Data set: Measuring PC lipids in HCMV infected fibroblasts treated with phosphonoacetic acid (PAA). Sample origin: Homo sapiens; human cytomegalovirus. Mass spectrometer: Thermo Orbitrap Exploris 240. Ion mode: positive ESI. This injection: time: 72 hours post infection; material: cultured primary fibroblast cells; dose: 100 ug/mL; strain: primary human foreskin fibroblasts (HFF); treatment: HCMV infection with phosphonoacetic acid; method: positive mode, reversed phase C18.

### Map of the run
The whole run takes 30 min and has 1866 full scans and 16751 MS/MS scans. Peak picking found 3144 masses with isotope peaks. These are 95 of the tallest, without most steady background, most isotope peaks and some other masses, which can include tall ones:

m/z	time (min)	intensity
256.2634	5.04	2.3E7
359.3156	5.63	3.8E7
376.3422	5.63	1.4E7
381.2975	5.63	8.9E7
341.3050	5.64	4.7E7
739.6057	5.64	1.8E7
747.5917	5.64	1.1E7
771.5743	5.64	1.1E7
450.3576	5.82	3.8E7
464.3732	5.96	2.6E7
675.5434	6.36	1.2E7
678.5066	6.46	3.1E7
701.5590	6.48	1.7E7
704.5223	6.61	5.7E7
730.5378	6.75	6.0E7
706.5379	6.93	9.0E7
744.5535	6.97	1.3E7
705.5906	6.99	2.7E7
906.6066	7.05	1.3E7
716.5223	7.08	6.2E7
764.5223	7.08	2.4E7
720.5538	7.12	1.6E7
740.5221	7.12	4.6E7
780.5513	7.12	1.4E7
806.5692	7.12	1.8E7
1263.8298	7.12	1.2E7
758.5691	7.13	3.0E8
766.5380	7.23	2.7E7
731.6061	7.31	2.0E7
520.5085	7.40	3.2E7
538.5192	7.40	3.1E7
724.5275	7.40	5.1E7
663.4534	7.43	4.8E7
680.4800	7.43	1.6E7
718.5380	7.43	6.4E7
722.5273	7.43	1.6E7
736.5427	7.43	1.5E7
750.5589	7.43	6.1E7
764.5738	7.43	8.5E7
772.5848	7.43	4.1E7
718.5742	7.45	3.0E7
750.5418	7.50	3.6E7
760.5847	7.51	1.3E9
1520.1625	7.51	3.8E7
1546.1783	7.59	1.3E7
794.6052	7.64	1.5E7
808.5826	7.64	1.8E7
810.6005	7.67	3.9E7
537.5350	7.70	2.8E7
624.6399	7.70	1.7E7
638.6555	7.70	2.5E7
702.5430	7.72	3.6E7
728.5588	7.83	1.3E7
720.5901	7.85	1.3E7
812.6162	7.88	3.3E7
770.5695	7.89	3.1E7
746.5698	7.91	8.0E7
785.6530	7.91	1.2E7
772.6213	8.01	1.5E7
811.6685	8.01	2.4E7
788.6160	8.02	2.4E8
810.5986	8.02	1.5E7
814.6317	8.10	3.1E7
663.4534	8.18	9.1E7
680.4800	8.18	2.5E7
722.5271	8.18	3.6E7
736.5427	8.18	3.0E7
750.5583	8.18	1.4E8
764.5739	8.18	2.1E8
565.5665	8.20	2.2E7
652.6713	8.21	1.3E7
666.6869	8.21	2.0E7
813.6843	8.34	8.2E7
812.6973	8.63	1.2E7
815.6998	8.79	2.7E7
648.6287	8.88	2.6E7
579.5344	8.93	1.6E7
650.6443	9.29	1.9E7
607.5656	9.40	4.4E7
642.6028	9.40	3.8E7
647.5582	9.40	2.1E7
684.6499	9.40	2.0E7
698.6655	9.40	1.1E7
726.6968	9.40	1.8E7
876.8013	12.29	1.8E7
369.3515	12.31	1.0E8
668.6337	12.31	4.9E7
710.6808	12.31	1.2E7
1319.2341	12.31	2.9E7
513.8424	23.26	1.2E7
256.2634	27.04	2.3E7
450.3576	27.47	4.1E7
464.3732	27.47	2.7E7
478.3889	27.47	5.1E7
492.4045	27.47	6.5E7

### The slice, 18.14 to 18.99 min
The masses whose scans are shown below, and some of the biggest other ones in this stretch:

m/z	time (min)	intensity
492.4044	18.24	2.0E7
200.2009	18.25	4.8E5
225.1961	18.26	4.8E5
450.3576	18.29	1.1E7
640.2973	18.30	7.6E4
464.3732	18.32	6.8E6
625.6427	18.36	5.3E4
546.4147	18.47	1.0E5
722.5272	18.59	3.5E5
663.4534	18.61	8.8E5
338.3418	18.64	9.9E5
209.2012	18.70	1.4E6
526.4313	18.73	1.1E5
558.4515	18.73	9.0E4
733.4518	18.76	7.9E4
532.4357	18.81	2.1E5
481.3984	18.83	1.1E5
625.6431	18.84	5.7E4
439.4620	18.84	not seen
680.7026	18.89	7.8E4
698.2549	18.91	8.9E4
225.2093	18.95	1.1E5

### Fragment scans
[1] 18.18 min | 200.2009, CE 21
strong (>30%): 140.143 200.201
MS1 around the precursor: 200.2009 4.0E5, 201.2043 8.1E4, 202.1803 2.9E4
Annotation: Likely formula C12H25NO ([M+H]+, ion C12H26NO+). Estimated probability 0.98.
Peaks: 140.143 = C9H18N+ (loss of C3H8O) | 200.201 = precursor

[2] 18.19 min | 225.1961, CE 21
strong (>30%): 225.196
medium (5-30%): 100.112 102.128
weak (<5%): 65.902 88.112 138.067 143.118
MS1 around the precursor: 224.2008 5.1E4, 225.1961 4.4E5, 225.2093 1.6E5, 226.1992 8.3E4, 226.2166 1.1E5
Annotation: [M+H]+ of C13H24N2O: Dicyclohexylurea, O=C(NC1CCCCC1)NC1CCCCC1. Estimated probability 0.92. Likely class: Organic carbonic acids and derivatives.
Ranked candidates for C13H24N2O [M+H]+: Dicyclohexylurea, O=C(NC1CCCCC1)NC1CCCCC1, p=0.92 | not listed, p=0.08
Peaks: 88.112 = C5H14N+ (loss of C8H11NO) | 100.112 = C6H14N+ (loss of C7H11NO) | 102.128 = C6H16N+ (loss of C7H9NO) | 143.118 = C7H15N2O+ (loss of C6H10) | 225.196 = precursor

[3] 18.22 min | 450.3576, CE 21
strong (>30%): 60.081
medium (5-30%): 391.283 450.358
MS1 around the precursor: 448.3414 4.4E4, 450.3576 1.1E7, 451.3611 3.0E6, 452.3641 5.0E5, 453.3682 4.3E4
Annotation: Composition C27H48NO4+; not identified further. Estimated probability 0.97.
Peaks: 60.081 = C3H10N+ | 391.283 = C24H39O4+ (loss of C3H9N) | 450.358 = precursor

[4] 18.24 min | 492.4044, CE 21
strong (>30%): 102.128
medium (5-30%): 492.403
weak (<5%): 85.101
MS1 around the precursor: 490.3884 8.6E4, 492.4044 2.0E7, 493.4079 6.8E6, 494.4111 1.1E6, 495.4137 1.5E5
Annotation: Best ion formula, uncertain: C30H54NO4+. Estimated probability 0.51.
Peaks: 85.101 = C6H13+ | 102.128 = C6H16N+ | 492.403 = precursor

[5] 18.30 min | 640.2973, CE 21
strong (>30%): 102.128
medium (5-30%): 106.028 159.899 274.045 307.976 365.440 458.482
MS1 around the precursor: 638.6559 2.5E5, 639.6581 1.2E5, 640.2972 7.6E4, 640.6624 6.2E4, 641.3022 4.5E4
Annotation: No confident match or formula. The spectrum may be mixed.

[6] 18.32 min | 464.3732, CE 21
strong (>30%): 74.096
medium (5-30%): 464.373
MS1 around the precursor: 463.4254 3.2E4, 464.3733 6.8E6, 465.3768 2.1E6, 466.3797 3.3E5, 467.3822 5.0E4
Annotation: Best ion formula, uncertain: C28H50NO4+. Estimated probability 0.78.
Peaks: 74.096 = C4H12N+ | 464.373 = precursor

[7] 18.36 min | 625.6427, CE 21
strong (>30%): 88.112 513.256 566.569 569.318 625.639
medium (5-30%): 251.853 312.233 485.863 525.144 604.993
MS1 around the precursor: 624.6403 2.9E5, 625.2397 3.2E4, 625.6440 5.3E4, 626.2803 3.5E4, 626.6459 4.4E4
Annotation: Mass differences fit C3H9N to 566.569. The spectrum may be mixed.

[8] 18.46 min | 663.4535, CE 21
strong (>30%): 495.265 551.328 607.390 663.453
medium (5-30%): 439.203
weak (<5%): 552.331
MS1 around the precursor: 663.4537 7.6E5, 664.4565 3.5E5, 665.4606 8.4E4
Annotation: Likely Tris(2,4-di-tert-butylphenyl)phosphate, CC(C)(C)c1ccc(OP(=O)(Oc2ccc(C(C)(C)C)cc2C(C)(C)C)Oc2ccc(C(C)(C)C)cc2C(C)(C)C)c(C(C)(C)C)c1 or a close isomer (C42H63O4P, [M+H]+). Estimated probability 0.75.
Ranked candidates for C42H63O4P [M+H]+: Tris(2,4-di-tert-butylphenyl)phosphate, CC(C)(C)c1ccc(OP(=O)(Oc2ccc(C(C)(C)C)cc2C(C)(C)C)Oc2ccc(C(C)(C)C)cc2C(C)(C)C)c(C(C)(C)C)c1, p=0.40 | tris(3,5-ditert-butylphenyl) phosphate, CC(C)(C)c1cc(OP(=O)(Oc2cc(C(C)(C)C)cc(C(C)(C)C)c2)Oc2cc(C(C)(C)C)cc(C(C)(C)C)c2)cc(C(C)(C)C)c1, p=0.04 | not listed, p=0.56
Peaks: 439.203 = C26H32O4P+ | 495.265 = C30H40O4P+ (loss of C12H24) | 551.328 = C34H48O4P+ (loss of C8H16) | 607.390 = C38H56O4P+ (loss of C4H8) | 663.453 = precursor

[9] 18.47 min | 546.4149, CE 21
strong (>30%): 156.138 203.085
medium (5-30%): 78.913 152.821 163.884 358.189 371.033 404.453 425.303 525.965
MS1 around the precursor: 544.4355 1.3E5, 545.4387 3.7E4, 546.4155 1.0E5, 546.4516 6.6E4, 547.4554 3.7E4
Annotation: Tentative formulas, best first: C33H56NO5+ 0.17.

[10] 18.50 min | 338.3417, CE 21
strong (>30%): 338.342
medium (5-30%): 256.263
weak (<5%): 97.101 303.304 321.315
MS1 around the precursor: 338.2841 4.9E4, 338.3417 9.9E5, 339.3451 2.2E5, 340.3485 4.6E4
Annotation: Likely formula C22H43NO ([M+H]+, ion C22H44NO+). Estimated probability 0.75.
Ranked candidates for C22H43NO [M+H]+: N-cyclohexylhexadecanamide, CCCCCCCCCCCCCCCC(=O)NC1CCCCC1, p=0.11 | not listed, p=0.89
Peaks: 97.101 = C7H13+ | 256.263 = C16H34NO+ (loss of C6H10) | 303.304 = C22H39+ (loss of H2O + NH3) | 321.315 = C22H41O+ (loss of NH3) | 338.342 = precursor

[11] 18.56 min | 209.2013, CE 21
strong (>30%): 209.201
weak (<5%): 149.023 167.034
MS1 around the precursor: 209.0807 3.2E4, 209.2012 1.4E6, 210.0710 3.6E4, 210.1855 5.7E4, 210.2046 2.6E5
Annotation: Composition C13H25N2+; not identified further. A better scan would help confirm this.

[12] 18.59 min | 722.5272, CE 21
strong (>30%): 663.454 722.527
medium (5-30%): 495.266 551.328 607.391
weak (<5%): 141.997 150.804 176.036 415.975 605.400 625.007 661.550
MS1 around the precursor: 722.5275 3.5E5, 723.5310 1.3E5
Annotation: Tentative formulas, best first: C45H73NO4P+ 0.37. Mass differences fit C3H9N to 663.454.

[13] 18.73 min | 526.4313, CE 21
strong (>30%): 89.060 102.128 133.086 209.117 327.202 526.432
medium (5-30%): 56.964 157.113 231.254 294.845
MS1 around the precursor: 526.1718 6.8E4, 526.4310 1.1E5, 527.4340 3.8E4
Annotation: Best ion formula, uncertain: C27H60NO8+. This spectrum alone may not be enough to confirm it. Estimated probability 0.79.
Peaks: 209.117 = C12H17O3+ | 327.202 = C14H31O8+ (loss of C13H29N) | 526.432 = precursor

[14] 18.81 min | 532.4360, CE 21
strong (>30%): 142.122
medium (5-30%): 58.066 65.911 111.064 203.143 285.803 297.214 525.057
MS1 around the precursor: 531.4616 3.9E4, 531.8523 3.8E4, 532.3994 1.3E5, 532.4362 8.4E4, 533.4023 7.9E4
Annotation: Best ion formula, uncertain: C33H58NO4+. Estimated probability 0.51. The spectrum may be mixed.
Peaks: 58.066 = C3H8N+ | 142.122 = C8H16NO+ | 203.143 = C14H19O+

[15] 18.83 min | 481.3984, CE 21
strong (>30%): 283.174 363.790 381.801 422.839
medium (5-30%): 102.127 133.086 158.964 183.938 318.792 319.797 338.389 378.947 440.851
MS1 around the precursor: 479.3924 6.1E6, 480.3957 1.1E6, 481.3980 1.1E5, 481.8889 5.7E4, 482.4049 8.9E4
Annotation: Not annotated.

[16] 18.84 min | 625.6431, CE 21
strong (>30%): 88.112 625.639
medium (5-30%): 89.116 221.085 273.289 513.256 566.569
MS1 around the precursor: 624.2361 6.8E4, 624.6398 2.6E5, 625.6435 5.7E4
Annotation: Mass differences fit C3H9N to 566.569.

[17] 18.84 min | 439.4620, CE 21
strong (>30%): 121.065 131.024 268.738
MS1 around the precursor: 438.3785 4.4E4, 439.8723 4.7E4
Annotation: Best ion formula, uncertain: C28H59N2O+.

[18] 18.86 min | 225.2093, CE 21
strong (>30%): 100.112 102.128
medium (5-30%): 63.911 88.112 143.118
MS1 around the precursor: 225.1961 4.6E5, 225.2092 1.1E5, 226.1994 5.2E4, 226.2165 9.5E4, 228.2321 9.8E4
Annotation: Unknown. The spectrum may be mixed.

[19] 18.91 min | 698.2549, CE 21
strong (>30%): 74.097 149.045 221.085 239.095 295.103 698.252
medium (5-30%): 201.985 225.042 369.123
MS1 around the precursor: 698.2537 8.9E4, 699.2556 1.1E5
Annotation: Reads as siloxane background ion. Estimated probability 0.95.

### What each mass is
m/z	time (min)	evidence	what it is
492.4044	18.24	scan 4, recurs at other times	tentatively C30H54NO4+ (perhaps background, or a peak's tail)
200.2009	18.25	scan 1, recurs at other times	probably C12H25NO [M+H]+ (perhaps background, or a peak's tail)
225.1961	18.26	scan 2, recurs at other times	Dicyclohexylurea, C13H24N2O [M+H]+, usually a lab contaminant (perhaps background, or a peak's tail)
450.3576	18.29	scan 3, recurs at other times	C27H48NO4+ (perhaps background, or a peak's tail)
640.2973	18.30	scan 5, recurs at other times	unlabelled (perhaps background, or a peak's tail)
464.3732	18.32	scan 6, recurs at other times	tentatively C28H50NO4+ (perhaps background, or a peak's tail)
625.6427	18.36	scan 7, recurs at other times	unlabelled (perhaps background, or a peak's tail)
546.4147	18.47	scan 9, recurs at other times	unlabelled (perhaps background, or a peak's tail)
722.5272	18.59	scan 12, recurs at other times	unlabelled (perhaps background, or a peak's tail)
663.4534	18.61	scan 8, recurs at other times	likely Tris(2,4-di-tert-butylphenyl)phosphate or an isomer, C42H63O4P [M+H]+, usually a lab contaminant (perhaps background, or a peak's tail)
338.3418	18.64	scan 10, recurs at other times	probably C22H43NO [M+H]+ (perhaps background, or a peak's tail)
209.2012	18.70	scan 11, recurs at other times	probably C13H25N2+ (perhaps background, or a peak's tail)
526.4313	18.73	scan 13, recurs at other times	tentatively C27H60NO8+ (perhaps background, or a peak's tail)
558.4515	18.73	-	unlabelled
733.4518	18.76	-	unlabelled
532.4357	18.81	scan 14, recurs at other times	tentatively C33H58NO4+ (the spectrum may be mixed) (perhaps background, or a peak's tail)
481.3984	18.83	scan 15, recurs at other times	unlabelled (perhaps background, or a peak's tail)
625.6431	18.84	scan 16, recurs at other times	unlabelled (perhaps background, or a peak's tail)
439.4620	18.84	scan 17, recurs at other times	tentatively C28H59N2O+ (not in the survey scan, so doubtful) (perhaps background, or a peak's tail)
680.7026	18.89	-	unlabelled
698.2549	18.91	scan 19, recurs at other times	probably a siloxane background ion (perhaps background, or a peak's tail)
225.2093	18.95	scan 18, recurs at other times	unlabelled (perhaps background, or a peak's tail)